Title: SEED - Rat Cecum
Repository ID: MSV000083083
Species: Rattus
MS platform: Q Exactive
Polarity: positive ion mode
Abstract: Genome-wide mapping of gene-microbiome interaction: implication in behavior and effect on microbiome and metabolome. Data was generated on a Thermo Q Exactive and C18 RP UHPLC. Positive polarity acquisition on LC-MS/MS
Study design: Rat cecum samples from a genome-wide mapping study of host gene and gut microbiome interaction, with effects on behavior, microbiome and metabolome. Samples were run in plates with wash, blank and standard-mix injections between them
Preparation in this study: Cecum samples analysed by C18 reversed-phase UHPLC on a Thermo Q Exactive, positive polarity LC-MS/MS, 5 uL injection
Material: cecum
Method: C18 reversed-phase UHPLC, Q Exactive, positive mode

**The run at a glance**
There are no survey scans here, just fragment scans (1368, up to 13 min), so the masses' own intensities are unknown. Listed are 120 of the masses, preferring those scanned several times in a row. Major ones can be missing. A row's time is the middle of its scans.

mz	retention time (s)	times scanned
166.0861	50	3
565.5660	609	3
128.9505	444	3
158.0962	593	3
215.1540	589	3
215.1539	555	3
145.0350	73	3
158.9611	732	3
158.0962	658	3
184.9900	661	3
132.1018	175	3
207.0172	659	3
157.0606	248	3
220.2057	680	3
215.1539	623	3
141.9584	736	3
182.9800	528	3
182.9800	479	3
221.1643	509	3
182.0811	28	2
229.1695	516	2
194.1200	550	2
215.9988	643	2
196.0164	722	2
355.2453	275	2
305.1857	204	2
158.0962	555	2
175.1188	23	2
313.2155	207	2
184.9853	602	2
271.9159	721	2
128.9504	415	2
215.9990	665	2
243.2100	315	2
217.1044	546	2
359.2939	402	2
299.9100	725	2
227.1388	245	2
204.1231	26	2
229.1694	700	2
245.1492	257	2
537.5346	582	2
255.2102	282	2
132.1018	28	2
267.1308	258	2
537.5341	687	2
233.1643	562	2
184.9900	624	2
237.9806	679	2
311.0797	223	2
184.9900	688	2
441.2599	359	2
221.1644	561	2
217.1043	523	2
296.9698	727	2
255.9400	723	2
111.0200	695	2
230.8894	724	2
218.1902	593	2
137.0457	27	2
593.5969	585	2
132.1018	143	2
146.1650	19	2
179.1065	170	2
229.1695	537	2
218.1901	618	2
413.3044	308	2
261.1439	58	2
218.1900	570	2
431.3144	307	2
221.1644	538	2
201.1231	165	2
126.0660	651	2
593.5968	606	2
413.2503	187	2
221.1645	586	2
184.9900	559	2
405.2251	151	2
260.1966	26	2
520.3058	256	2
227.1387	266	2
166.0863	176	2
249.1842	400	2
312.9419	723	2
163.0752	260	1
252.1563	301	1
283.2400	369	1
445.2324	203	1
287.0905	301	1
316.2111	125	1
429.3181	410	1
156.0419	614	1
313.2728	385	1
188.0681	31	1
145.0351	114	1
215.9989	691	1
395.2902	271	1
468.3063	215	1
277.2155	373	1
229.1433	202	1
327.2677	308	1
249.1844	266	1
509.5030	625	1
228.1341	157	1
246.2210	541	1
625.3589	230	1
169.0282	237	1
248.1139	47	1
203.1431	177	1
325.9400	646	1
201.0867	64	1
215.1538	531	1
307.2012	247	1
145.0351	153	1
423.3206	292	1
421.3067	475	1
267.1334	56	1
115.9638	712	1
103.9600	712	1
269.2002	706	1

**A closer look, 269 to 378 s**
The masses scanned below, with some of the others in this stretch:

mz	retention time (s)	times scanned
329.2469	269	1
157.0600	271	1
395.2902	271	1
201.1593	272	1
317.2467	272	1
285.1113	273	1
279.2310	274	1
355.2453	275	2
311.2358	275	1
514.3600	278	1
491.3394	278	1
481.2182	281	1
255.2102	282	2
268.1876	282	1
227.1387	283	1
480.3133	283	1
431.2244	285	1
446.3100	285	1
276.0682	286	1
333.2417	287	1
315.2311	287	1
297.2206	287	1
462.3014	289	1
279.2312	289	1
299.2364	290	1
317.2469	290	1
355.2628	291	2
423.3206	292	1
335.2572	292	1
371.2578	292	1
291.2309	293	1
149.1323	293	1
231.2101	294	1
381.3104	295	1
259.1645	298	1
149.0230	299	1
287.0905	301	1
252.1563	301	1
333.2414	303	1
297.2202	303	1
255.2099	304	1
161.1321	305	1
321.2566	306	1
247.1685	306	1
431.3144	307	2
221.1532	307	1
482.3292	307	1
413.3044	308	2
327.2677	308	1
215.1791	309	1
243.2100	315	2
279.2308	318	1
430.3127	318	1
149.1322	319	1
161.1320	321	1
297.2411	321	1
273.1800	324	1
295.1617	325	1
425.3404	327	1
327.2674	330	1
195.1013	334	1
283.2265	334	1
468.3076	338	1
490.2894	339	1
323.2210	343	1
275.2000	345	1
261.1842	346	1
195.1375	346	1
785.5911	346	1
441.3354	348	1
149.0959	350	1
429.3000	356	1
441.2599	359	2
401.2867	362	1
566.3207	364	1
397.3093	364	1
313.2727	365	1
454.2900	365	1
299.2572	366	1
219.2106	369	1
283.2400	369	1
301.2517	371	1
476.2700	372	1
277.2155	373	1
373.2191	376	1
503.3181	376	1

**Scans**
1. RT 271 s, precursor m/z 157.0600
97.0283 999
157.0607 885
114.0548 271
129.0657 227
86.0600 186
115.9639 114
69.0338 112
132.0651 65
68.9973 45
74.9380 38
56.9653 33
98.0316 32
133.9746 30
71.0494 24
Ion formula C6H9N2O3+; adduct and structure open. Possibly formed in the source. Confidence 1.00.
Assigned peaks:
m/z 68.9973 C3HO2+
m/z 69.0338 C4H5O+
m/z 86.0600 C4H8NO+
m/z 97.0283 C5H5O2+
m/z 114.0548 C5H8NO2+
m/z 129.0657 C5H9N2O2+
m/z 157.0607 C6H9N2O3+ precursor

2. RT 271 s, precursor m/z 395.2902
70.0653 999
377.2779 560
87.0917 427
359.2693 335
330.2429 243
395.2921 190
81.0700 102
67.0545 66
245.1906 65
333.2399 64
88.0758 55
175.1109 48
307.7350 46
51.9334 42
Likely formula C22H38N2O4 ([M+H]+, ion C22H39N2O4+). Confidence 0.82.
Assigned peaks:
m/z 67.0545 C5H7+
m/z 70.0653 C4H8N+
m/z 81.0700 C6H9+
m/z 87.0917 C4H11N2+
m/z 88.0758 C4H10NO+
m/z 175.1109 C12H15O+
m/z 245.1906 C17H25O+
m/z 330.2429 C21H32NO2+
m/z 359.2693 C22H35N2O2+
m/z 377.2779 C22H37N2O3+
m/z 395.2921 C22H39N2O4+ precursor

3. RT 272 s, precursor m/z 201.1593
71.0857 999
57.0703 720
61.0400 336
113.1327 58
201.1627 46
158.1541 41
Likely formula C10H20N2O2 ([M+H]+, ion C10H21N2O2+). Confidence 0.89.
Assigned peaks:
m/z 57.0703 C4H9+
m/z 71.0857 C5H11+
m/z 113.1327 C8H17+
m/z 158.1541 C9H20NO+

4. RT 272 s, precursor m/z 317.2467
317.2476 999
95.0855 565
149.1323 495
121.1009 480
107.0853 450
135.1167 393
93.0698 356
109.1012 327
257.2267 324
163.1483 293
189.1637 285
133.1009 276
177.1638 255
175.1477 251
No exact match. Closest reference: Lithocholic acid, CC(CCC(=O)O)C1CCC2C3CCC4CC(O)CCC4(C)C3CCC12C ([M+H-H2O]+ 359.2945), shifted by -42.0470 (-C3H6). Ion formula C21H33O2+. Treat the relationship as a lead only.
Assigned peaks:
m/z 93.0698 C7H9+
m/z 95.0855 C7H11+
m/z 107.0853 C8H11+
m/z 109.1012 C8H13+
m/z 121.1009 C9H13+
m/z 133.1009 C10H13+
m/z 135.1167 C10H15+
m/z 149.1323 C11H17+
m/z 163.1483 C12H19+
m/z 175.1477 C13H19+
m/z 177.1638 C13H21+
m/z 189.1637 C14H21+
m/z 317.2476 C21H33O2+ precursor

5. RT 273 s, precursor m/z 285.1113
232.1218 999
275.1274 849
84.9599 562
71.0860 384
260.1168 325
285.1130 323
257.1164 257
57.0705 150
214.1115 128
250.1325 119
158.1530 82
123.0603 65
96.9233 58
Probably not a sample metabolite as such: calcium adduct ion, CaC11H21N2O4+. Confidence 0.53.

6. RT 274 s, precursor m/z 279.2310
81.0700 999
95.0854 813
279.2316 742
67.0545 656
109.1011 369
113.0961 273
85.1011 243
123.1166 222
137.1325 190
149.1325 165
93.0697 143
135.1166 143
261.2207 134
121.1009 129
Ion formula C18H31O2+; adduct and structure open. Confidence 1.00.
Assigned peaks:
m/z 67.0545 C5H7+
m/z 81.0700 C6H9+
m/z 85.1011 C6H13+
m/z 93.0697 C7H9+
m/z 95.0854 C7H11+
m/z 109.1011 C8H13+
m/z 113.0961 C7H13O+
m/z 121.1009 C9H13+
m/z 123.1166 C9H15+
m/z 135.1166 C10H15+
m/z 137.1325 C10H17+
m/z 149.1325 C11H17+
m/z 261.2207 C18H29O+
m/z 279.2316 C18H31O2+ precursor

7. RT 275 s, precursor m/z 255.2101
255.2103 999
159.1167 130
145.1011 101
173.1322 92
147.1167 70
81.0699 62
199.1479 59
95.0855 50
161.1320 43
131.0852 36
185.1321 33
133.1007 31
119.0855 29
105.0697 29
Ion formula C19H27+; adduct and structure open. Confidence 1.00.
Assigned peaks:
m/z 81.0699 C6H9+
m/z 95.0855 C7H11+
m/z 105.0697 C8H9+
m/z 119.0855 C9H11+
m/z 131.0852 C10H11+
m/z 133.1007 C10H13+
m/z 145.1011 C11H13+
m/z 147.1167 C11H15+
m/z 159.1167 C12H15+
m/z 161.1320 C12H17+
m/z 173.1322 C13H17+
m/z 185.1321 C14H17+
m/z 199.1479 C15H19+
m/z 255.2103 C19H27+ precursor

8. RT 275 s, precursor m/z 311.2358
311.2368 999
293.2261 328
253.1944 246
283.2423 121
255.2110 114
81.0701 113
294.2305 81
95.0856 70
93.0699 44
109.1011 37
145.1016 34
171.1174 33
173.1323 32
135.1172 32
Ion formula probably C22H31O+. Confidence 0.50.
Assigned peaks:
m/z 81.0701 C6H9+
m/z 93.0699 C7H9+
m/z 95.0856 C7H11+
m/z 109.1011 C8H13+
m/z 135.1172 C10H15+
m/z 145.1016 C11H13+
m/z 171.1174 C13H15+
m/z 173.1323 C13H17+
m/z 253.1944 C19H25+
m/z 255.2110 C19H27+
m/z 283.2423 C21H31+
m/z 293.2261 C22H29+
m/z 311.2368 C22H31O+ precursor

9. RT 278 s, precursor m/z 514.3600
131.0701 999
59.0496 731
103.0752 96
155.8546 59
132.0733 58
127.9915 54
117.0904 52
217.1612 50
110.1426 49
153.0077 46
Likely formula C24H48O10 ([M+NH4]+, ion C24H52NO10+). Confidence 0.97.
Chance of each structure for C24H48O10 [M+NH4]+:
CC(O)COC(C)COC(C)COC(C)COC(C)COC(C)COC(C)COC(C)C(=O)O (in silico) (0.16)
CC(O)COC(C)COC(C)COC(C)C(=O)OC(C)COC(C)COC(C)COC(C)CO (0.08)
CC(O)COC(C)COC(C)COC(C)COC(C)COC(C)COC(C)COCCC(=O)O (0.04)
not listed (0.72)
Assigned peaks:
m/z 59.0496 C3H7O+
m/z 103.0752 C5H11O2+
m/z 117.0904 C6H13O2+
m/z 131.0701 C6H11O3+

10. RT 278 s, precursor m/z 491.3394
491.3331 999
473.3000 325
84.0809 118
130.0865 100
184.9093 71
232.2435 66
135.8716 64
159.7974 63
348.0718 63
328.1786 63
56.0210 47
Fragments with one fitting formula: 130.0865 C6H12NO2+, 84.0809 C5H10N+. Possible markers: 84.0809 (lysine or pipecolate immonium).

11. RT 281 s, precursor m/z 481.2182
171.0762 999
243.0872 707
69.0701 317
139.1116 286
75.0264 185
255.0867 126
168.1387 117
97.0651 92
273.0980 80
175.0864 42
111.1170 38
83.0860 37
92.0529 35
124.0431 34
Fragments with one fitting formula: 171.0762 C7H11N2O3+, 168.1387 C10H18NO+, 139.1116 C9H15O+, 97.0651 C6H9O+, 69.0701 C5H9+. Formula candidates: C24H37N2O4S2+, score 0.11.

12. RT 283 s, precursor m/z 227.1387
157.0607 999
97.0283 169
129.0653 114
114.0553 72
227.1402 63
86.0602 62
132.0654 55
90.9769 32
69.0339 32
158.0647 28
Likely formula C11H18N2O3 ([M+H]+, ion C11H19N2O3+). Confidence 0.99.
Assigned peaks:
m/z 86.0602 C4H8NO+
m/z 97.0283 C5H5O2+
m/z 114.0553 C5H8NO2+
m/z 129.0653 C5H9N2O2+
m/z 132.0654 C5H10NO3+
m/z 157.0607 C6H9N2O3+
m/z 227.1402 C11H19N2O3+ precursor

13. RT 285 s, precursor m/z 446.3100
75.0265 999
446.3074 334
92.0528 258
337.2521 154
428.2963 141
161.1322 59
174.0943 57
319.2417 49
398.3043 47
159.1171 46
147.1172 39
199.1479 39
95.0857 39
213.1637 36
Ion formula probably C27H44NO2S+. Confidence 0.72.
Chance of each structure:
CSCCNC(=O)CCC(C)C1CCC2C3C(O)C(O)C4CC(O)CCC4(C)C3CCC12C as [M+H-2H2O]+ (0.17)
CSCCNC(=O)CCC(C)C1CCC2C3C(O)CC4CC(=O)CCC4(C)C3CCC12C as [M+H-H2O]+ (in silico) (0.06)
not listed (0.77)
Assigned peaks:
m/z 75.0265 C3H7S+
m/z 92.0528 C3H10NS+
m/z 159.1171 C12H15+
m/z 161.1322 C12H17+
m/z 174.0943 C8H16NOS+
m/z 319.2417 C24H31+
m/z 337.2521 C24H33O+
m/z 398.3043 C26H40NO2+
m/z 428.2963 C27H42NOS+
m/z 446.3074 C27H44NO2S+ precursor

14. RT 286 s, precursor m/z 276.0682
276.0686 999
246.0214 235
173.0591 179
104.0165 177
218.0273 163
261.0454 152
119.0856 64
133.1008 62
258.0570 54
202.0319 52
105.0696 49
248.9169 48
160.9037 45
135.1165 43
Likely formula C14H13NO3S ([M+H]+, ion C14H14NO3S+). Confidence 0.73.
Assigned peaks:
m/z 104.0165 C3H6NOS+
m/z 105.0696 C8H9+
m/z 119.0856 C9H11+
m/z 173.0591 C11H9O2+
m/z 202.0319 C11H8NOS+
m/z 218.0273 C11H8NO2S+
m/z 246.0214 C12H8NO3S+
m/z 258.0570 C14H12NO2S+
m/z 261.0454 C13H11NO3S+•
m/z 276.0686 C14H14NO3S+ precursor

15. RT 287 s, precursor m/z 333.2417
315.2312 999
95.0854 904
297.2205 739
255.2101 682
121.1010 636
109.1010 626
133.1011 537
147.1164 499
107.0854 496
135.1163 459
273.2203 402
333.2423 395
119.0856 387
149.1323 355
Likely formula C21H32O3 ([M+H]+, ion C21H33O3+). Confidence 0.86.
Chance of each structure for C21H32O3 [M+H]+:
Alfaxalone, CC(=O)C1CCC2C3CCC4CC(O)CCC4(C)C3C(=O)CC12C (0.24)
CC(=O)C1CCC2C3CCC4CCC(O)CC4(C)C3C(=O)CC12C (0.06)
CC(=O)C1CCC2C3CCC4CCCC(O)C4(C)C3C(=O)CC12C (0.05)
CC(=O)C1CCC2C3CCC4CC(O)C(=O)CC4(C)C3CCC12C (0.05)
CC(=O)C1CCC2(C)C(CCC3C4CCC(=O)OC4(C)CCC32)C1 (in silico) (0.03)
not listed (0.57)
Assigned peaks:
m/z 95.0854 C7H11+
m/z 107.0854 C8H11+
m/z 109.1010 C8H13+
m/z 119.0856 C9H11+
m/z 121.1010 C9H13+
m/z 133.1011 C10H13+
m/z 135.1163 C10H15+
m/z 147.1164 C11H15+
m/z 149.1323 C11H17+
m/z 255.2101 C19H27+
m/z 273.2203 C19H29O+
m/z 297.2205 C21H29O+
m/z 315.2312 C21H31O2+
m/z 333.2423 C21H33O3+ precursor

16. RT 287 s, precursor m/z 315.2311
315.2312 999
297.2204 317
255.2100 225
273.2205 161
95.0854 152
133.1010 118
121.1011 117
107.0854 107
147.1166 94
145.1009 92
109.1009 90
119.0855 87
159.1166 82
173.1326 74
Ion formula C21H31O2+; adduct and structure open. Confidence 1.00.
Assigned peaks:
m/z 95.0854 C7H11+
m/z 107.0854 C8H11+
m/z 109.1009 C8H13+
m/z 119.0855 C9H11+
m/z 121.1011 C9H13+
m/z 133.1010 C10H13+
m/z 145.1009 C11H13+
m/z 147.1166 C11H15+
m/z 159.1166 C12H15+
m/z 173.1326 C13H17+
m/z 255.2100 C19H27+
m/z 273.2205 C19H29O+
m/z 297.2204 C21H29O+
m/z 315.2312 C21H31O2+ precursor

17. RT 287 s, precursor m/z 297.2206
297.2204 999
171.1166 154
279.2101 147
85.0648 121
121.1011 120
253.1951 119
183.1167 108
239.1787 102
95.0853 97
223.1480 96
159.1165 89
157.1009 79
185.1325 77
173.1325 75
Ion formula C21H29O+; adduct and structure open. Confidence 0.96.
Assigned peaks:
m/z 85.0648 C5H9O+
m/z 95.0853 C7H11+
m/z 121.1011 C9H13+
m/z 157.1009 C12H13+
m/z 159.1165 C12H15+
m/z 171.1166 C13H15+
m/z 173.1325 C13H17+
m/z 183.1167 C14H15+
m/z 185.1325 C14H17+
m/z 223.1480 C17H19+
m/z 239.1787 C18H23+
m/z 253.1951 C19H25+
m/z 279.2101 C21H27+
m/z 297.2204 C21H29O+ precursor

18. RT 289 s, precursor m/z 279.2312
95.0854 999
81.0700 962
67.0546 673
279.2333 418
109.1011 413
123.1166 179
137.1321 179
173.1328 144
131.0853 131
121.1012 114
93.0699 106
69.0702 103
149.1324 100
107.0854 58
Ion formula C18H31O2+; adduct and structure open. Confidence 1.00.
Assigned peaks:
m/z 67.0546 C5H7+
m/z 69.0702 C5H9+
m/z 81.0700 C6H9+
m/z 93.0699 C7H9+
m/z 95.0854 C7H11+
m/z 107.0854 C8H11+
m/z 109.1011 C8H13+
m/z 121.1012 C9H13+
m/z 123.1166 C9H15+
m/z 131.0853 C10H11+
m/z 137.1321 C10H17+
m/z 149.1324 C11H17+
m/z 279.2333 C18H31O2+ precursor

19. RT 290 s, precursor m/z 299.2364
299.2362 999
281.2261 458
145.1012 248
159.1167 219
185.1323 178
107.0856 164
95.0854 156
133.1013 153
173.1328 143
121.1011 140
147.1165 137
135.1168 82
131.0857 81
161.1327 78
Ion formula C21H31O+; adduct and structure open. Confidence 1.00. Class: Steroids and steroid derivatives.
Assigned peaks:
m/z 95.0854 C7H11+
m/z 107.0856 C8H11+
m/z 121.1011 C9H13+
m/z 131.0857 C10H11+
m/z 133.1013 C10H13+
m/z 135.1168 C10H15+
m/z 145.1012 C11H13+
m/z 147.1165 C11H15+
m/z 159.1167 C12H15+
m/z 161.1327 C12H17+
m/z 173.1328 C13H17+
m/z 185.1323 C14H17+
m/z 281.2261 C21H29+
m/z 299.2362 C21H31O+ precursor

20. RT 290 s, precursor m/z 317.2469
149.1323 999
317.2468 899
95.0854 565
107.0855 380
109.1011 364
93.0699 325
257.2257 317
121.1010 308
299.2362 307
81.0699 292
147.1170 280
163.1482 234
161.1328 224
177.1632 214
Ion formula C21H33O2+; adduct and structure open. Confidence 1.00.
Assigned peaks:
m/z 81.0699 C6H9+
m/z 93.0699 C7H9+
m/z 95.0854 C7H11+
m/z 107.0855 C8H11+
m/z 109.1011 C8H13+
m/z 121.1010 C9H13+
m/z 147.1170 C11H15+
m/z 149.1323 C11H17+
m/z 161.1328 C12H17+
m/z 163.1482 C12H19+
m/z 177.1632 C13H21+
m/z 257.2257 C19H29+
m/z 299.2362 C21H31O+
m/z 317.2468 C21H33O2+ precursor

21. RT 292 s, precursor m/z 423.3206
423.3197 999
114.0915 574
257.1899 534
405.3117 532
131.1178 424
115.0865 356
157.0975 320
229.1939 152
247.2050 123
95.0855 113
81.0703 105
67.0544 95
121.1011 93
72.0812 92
Likely formula C24H42N2O4 ([M+H]+, ion C24H43N2O4+). Confidence 0.85.
Assigned peaks:
m/z 67.0544 C5H7+
m/z 72.0812 C4H10N+
m/z 81.0703 C6H9+
m/z 95.0855 C7H11+
m/z 114.0915 C6H12NO+
m/z 115.0865 C5H11N2O+
m/z 121.1011 C9H13+
m/z 131.1178 C6H15N2O+
m/z 157.0975 C7H13N2O2+
m/z 229.1939 C17H25+
m/z 247.2050 C17H27O+
m/z 405.3117 C24H41N2O3+
m/z 423.3197 C24H43N2O4+ precursor

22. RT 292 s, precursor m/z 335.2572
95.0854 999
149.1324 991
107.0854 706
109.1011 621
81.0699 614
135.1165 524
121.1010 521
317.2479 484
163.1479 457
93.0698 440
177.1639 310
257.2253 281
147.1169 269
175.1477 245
Ion formula C21H35O3+; adduct and structure open. Confidence 1.00.
Assigned peaks:
m/z 81.0699 C6H9+
m/z 93.0698 C7H9+
m/z 95.0854 C7H11+
m/z 107.0854 C8H11+
m/z 109.1011 C8H13+
m/z 121.1010 C9H13+
m/z 135.1165 C10H15+
m/z 147.1169 C11H15+
m/z 149.1324 C11H17+
m/z 163.1479 C12H19+
m/z 175.1477 C13H19+
m/z 177.1639 C13H21+
m/z 257.2253 C19H29+
m/z 317.2479 C21H33O2+

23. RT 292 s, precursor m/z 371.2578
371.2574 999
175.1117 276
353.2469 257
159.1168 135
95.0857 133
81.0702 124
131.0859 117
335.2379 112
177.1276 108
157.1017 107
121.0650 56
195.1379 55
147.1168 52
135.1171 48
Ion formula C24H35O3+; adduct and structure open. Confidence 1.00.
Chance of each structure for C24H34O3 [M+H]+:
CC(CCC(=O)O)C1CCC2C3C(=O)C=C4C=CCCC4(C)C3CCC12C (in silico) (0.05)
3-Oxo-5beta-chola-7,9(11)-dien-24-oic Acid, CC(CCC(=O)O)C1CCC2C3=CCC4CC(=O)CCC4(C)C3=CCC21C (0.05)
not listed (0.90)
Assigned peaks:
m/z 81.0702 C6H9+
m/z 95.0857 C7H11+
m/z 121.0650 C8H9O+
m/z 131.0859 C10H11+
m/z 135.1171 C10H15+
m/z 147.1168 C11H15+
m/z 157.1017 C12H13+
m/z 159.1168 C12H15+
m/z 175.1117 C12H15O+
m/z 177.1276 C12H17O+
m/z 195.1379 C12H19O2+
m/z 335.2379 C24H31O+
m/z 353.2469 C24H33O2+
m/z 371.2574 C24H35O3+ precursor

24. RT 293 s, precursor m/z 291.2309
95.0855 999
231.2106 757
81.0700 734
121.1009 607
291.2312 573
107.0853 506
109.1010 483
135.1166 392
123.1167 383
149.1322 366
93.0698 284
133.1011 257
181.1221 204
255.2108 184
Ion formula C19H31O2+; adduct and structure open. Confidence 0.99.
Chance of each structure:
CC12CCC3C(CCC4CCCCC43C)C1CC(=O)OC2 as [M+H]+ (0.24)
CC1(O)CCC2C(CCC3CCCCC32C)C1CCC(=O)O as [M+H-H2O]+ (0.03)
not listed (0.73)
Assigned peaks:
m/z 81.0700 C6H9+
m/z 93.0698 C7H9+
m/z 95.0855 C7H11+
m/z 107.0853 C8H11+
m/z 109.1010 C8H13+
m/z 121.1009 C9H13+
m/z 123.1167 C9H15+
m/z 133.1011 C10H13+
m/z 135.1166 C10H15+
m/z 149.1322 C11H17+
m/z 181.1221 C11H17O2+
m/z 231.2106 C17H27+
m/z 255.2108 C19H27+
m/z 291.2312 C19H31O2+ precursor

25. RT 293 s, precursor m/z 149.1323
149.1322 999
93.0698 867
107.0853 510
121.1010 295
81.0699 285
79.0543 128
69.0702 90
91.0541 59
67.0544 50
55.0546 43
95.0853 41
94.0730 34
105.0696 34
Ion formula C11H17+; adduct and structure open. Confidence 1.00.
Assigned peaks:
m/z 55.0546 C4H7+
m/z 67.0544 C5H7+
m/z 69.0702 C5H9+
m/z 79.0543 C6H7+
m/z 81.0699 C6H9+
m/z 91.0541 C7H7+
m/z 93.0698 C7H9+
m/z 95.0853 C7H11+
m/z 107.0853 C8H11+
m/z 121.1010 C9H13+
m/z 149.1322 C11H17+ precursor

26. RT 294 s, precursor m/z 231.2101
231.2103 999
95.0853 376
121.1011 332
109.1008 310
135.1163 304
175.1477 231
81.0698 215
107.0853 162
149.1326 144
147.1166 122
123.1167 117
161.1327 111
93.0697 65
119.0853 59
Ion formula C17H27+; adduct and structure open. Confidence 1.00.
Assigned peaks:
m/z 81.0698 C6H9+
m/z 93.0697 C7H9+
m/z 95.0853 C7H11+
m/z 107.0853 C8H11+
m/z 109.1008 C8H13+
m/z 119.0853 C9H11+
m/z 121.1011 C9H13+
m/z 123.1167 C9H15+
m/z 135.1163 C10H15+
m/z 147.1166 C11H15+
m/z 149.1326 C11H17+
m/z 161.1327 C12H17+
m/z 175.1477 C13H19+
m/z 231.2103 C17H27+ precursor

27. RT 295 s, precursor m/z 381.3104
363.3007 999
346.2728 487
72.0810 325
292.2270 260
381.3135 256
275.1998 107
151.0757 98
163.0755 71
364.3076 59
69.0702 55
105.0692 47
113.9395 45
Likely formula C22H40N2O3 ([M+H]+, ion C22H41N2O3+). Confidence 0.93.
Assigned peaks:
m/z 69.0702 C5H9+
m/z 72.0810 C4H10N+
m/z 105.0692 C8H9+
m/z 151.0757 C9H11O2+
m/z 163.0755 C10H11O2+
m/z 292.2270 C18H30NO2+
m/z 346.2728 C22H36NO2+
m/z 363.3007 C22H39N2O2+
m/z 381.3135 C22H41N2O3+ precursor

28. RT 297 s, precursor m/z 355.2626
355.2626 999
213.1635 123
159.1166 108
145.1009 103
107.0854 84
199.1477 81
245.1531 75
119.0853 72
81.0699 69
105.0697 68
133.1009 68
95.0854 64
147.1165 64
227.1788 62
Ion formula C24H35O2+; adduct and structure open. Confidence 1.00. Class: Steroids and steroid derivatives.
Assigned peaks:
m/z 81.0699 C6H9+
m/z 95.0854 C7H11+
m/z 105.0697 C8H9+
m/z 107.0854 C8H11+
m/z 119.0853 C9H11+
m/z 133.1009 C10H13+
m/z 145.1009 C11H13+
m/z 147.1165 C11H15+
m/z 159.1166 C12H15+
m/z 199.1477 C15H19+
m/z 213.1635 C16H21+
m/z 227.1788 C17H23+
m/z 245.1531 C16H21O2+
m/z 355.2626 C24H35O2+ precursor

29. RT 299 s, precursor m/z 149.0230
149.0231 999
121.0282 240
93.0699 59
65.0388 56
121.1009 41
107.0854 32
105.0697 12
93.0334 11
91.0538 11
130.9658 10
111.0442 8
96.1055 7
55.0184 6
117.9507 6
Ion formula C8H5O3+; adduct and structure open. Confidence 1.00.
Assigned peaks:
m/z 65.0388 C5H5+
m/z 93.0334 C6H5O+
m/z 121.0282 C7H5O2+
m/z 149.0231 C8H5O3+ precursor

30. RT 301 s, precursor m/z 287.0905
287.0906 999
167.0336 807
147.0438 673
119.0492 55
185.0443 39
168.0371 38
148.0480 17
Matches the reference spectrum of Sakuranetin. Formula C16H14O5, ion [M+H]+, structure COc1cc(O)c2c(c1)OC(c1ccc(O)cc1)CC2=O.
Assigned peaks:
m/z 119.0492 C8H7O+
m/z 147.0438 C9H7O2+
m/z 167.0336 C8H7O4+
m/z 287.0906 C16H15O5+ precursor

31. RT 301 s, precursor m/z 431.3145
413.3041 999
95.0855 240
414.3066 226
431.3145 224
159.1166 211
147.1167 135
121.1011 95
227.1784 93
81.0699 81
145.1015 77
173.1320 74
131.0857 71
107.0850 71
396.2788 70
Ion formula C27H43O4+; adduct and structure open. Confidence 1.00. Class: Steroids and steroid derivatives.
Assigned peaks:
m/z 81.0699 C6H9+
m/z 95.0855 C7H11+
m/z 107.0850 C8H11+
m/z 121.1011 C9H13+
m/z 131.0857 C10H11+
m/z 145.1015 C11H13+
m/z 147.1167 C11H15+
m/z 159.1166 C12H15+
m/z 173.1320 C13H17+
m/z 227.1784 C17H23+
m/z 413.3041 C27H41O3+
m/z 431.3145 C27H43O4+ precursor

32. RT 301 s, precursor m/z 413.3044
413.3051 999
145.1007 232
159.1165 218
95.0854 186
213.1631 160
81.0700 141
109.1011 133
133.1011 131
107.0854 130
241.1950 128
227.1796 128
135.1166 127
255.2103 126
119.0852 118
Ion formula C27H41O3+; adduct and structure open. Confidence 1.00. Class: Steroids and steroid derivatives.
Assigned peaks:
m/z 81.0700 C6H9+
m/z 95.0854 C7H11+
m/z 107.0854 C8H11+
m/z 109.1011 C8H13+
m/z 119.0852 C9H11+
m/z 133.1011 C10H13+
m/z 135.1166 C10H15+
m/z 145.1007 C11H13+
m/z 159.1165 C12H15+
m/z 213.1631 C16H21+
m/z 227.1796 C17H23+
m/z 241.1950 C18H25+
m/z 255.2103 C19H27+
m/z 413.3051 C27H41O3+ precursor

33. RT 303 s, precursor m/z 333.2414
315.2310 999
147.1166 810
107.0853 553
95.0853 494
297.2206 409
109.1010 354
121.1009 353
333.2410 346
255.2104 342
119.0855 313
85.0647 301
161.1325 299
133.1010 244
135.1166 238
Likely formula C21H32O3 ([M+H]+, ion C21H33O3+). Confidence 0.87.
Chance of each structure for C21H32O3 [M+H]+:
Alfaxalone, CC(=O)C1CCC2C3CCC4CC(O)CCC4(C)C3C(=O)CC12C (0.24)
CC(=O)C1CCC2C3CCC4CCC(O)CC4(C)C3C(=O)CC12C (0.06)
CC(=O)C1CCC2C3CCC4CCCC(O)C4(C)C3C(=O)CC12C (0.05)
CC(=O)C1CCC2C3CCC4CC(O)C(=O)CC4(C)C3CCC12C (0.05)
CC(=O)C1CCC2(C)C(CCC3C4CCC(=O)OC4(C)CCC32)C1 (in silico) (0.03)
not listed (0.57)
Assigned peaks:
m/z 85.0647 C5H9O+
m/z 95.0853 C7H11+
m/z 107.0853 C8H11+
m/z 109.1010 C8H13+
m/z 119.0855 C9H11+
m/z 121.1009 C9H13+
m/z 133.1010 C10H13+
m/z 135.1166 C10H15+
m/z 147.1166 C11H15+
m/z 161.1325 C12H17+
m/z 255.2104 C19H27+
m/z 297.2206 C21H29O+
m/z 315.2310 C21H31O2+
m/z 333.2410 C21H33O3+ precursor

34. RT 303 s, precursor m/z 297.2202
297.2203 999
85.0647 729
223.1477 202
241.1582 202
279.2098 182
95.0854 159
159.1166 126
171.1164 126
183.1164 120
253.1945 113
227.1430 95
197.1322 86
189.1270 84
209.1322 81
Ion formula C21H29O+; adduct and structure open. Confidence 0.96.
Assigned peaks:
m/z 85.0647 C5H9O+
m/z 95.0854 C7H11+
m/z 159.1166 C12H15+
m/z 171.1164 C13H15+
m/z 183.1164 C14H15+
m/z 189.1270 C13H17O+
m/z 197.1322 C15H17+
m/z 209.1322 C16H17+
m/z 223.1477 C17H19+
m/z 227.1430 C16H19O+
m/z 241.1582 C17H21O+
m/z 253.1945 C19H25+
m/z 279.2098 C21H27+
m/z 297.2203 C21H29O+ precursor

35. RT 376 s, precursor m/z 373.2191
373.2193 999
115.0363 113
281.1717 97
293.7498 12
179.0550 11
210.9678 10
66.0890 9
Formula candidates: C17H34NaO7+, score 0.29.

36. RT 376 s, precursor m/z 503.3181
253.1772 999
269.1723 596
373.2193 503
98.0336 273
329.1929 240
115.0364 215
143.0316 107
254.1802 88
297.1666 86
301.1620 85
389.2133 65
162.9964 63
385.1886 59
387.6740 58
Unknown.

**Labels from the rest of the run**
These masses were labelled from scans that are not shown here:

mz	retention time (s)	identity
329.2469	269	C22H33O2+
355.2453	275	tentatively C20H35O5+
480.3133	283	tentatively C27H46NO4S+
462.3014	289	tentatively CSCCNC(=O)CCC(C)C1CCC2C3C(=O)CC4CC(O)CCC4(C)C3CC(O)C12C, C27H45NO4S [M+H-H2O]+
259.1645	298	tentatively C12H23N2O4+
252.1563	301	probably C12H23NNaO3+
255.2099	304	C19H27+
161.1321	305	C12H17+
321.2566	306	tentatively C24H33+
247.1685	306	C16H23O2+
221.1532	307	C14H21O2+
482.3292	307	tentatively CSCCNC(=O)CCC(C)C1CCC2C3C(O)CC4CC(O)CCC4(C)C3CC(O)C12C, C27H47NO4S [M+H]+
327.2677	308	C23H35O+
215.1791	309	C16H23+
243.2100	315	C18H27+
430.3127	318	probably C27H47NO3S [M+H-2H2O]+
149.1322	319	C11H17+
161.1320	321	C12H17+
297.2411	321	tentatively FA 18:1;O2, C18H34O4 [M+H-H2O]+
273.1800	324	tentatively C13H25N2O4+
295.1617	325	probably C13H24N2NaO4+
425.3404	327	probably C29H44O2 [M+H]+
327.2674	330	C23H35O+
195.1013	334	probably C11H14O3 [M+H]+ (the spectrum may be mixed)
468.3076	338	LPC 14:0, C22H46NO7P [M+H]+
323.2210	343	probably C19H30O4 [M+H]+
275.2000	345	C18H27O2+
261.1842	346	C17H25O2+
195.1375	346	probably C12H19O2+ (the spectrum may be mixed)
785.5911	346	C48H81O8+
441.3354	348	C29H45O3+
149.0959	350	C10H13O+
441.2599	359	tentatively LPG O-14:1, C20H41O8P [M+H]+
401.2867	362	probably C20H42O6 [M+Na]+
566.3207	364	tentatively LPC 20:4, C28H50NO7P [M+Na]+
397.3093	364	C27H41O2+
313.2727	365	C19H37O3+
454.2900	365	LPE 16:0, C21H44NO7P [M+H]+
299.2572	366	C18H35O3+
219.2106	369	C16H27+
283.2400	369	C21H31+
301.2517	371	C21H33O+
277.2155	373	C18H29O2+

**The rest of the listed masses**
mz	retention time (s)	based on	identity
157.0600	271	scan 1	C6H9N2O3+
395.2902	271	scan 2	probably C22H38N2O4 [M+H]+
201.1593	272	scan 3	probably C10H20N2O2 [M+H]+
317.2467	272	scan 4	C21H33O2+
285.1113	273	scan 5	probably a calcium adduct ion
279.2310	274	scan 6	C18H31O2+
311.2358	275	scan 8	tentatively C22H31O+
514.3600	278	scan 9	probably C24H48O10 [M+NH4]+
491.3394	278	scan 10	unknown
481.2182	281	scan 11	unknown
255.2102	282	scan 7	C19H27+
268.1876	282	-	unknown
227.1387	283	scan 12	probably C11H18N2O3 [M+H]+
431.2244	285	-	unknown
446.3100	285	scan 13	tentatively C27H44NO2S+
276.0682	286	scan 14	probably C14H13NO3S [M+H]+
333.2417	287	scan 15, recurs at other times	probably C21H32O3 [M+H]+ (perhaps background, or a peak's tail)
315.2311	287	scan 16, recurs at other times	C21H31O2+ (perhaps background, or a peak's tail)
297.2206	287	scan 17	C21H29O+
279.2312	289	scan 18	C18H31O2+
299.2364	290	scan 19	C21H31O+
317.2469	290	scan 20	C21H33O2+
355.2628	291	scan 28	C24H35O2+
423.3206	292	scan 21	probably C24H42N2O4 [M+H]+
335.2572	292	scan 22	C21H35O3+
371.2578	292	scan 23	C24H35O3+
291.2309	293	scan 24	C19H31O2+
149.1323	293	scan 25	C11H17+
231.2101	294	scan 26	C17H27+
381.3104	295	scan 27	probably C22H40N2O3 [M+H]+
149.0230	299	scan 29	C8H5O3+
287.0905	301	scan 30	putatively Sakuranetin, C16H14O5 [M+H]+
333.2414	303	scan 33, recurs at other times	probably C21H32O3 [M+H]+ (perhaps background, or a peak's tail)
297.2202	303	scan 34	C21H29O+
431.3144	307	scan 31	C27H43O4+
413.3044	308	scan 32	C27H41O3+
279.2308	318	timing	probably [M+H-2H2O]+ of the molecule that gives 297.2411 (tentatively FA 18:1;O2)
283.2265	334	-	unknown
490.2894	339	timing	probably [M+Na]+ of the molecule that gives 468.3076 (LPC 14:0)
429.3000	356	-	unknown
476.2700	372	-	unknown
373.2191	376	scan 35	unknown
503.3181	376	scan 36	unknown

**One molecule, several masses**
- At 321 s, 2 masses probably come from one molecule, tentatively FA 18:1;O2 (C18H34O4): 297.2411 [M+H-H2O]+ and 279.2308 [M+H-2H2O]+.
- At 338 s, 2 masses probably come from one molecule, LPC 14:0 (C22H46NO7P): 468.3076 [M+H]+ and 490.2894 [M+Na]+.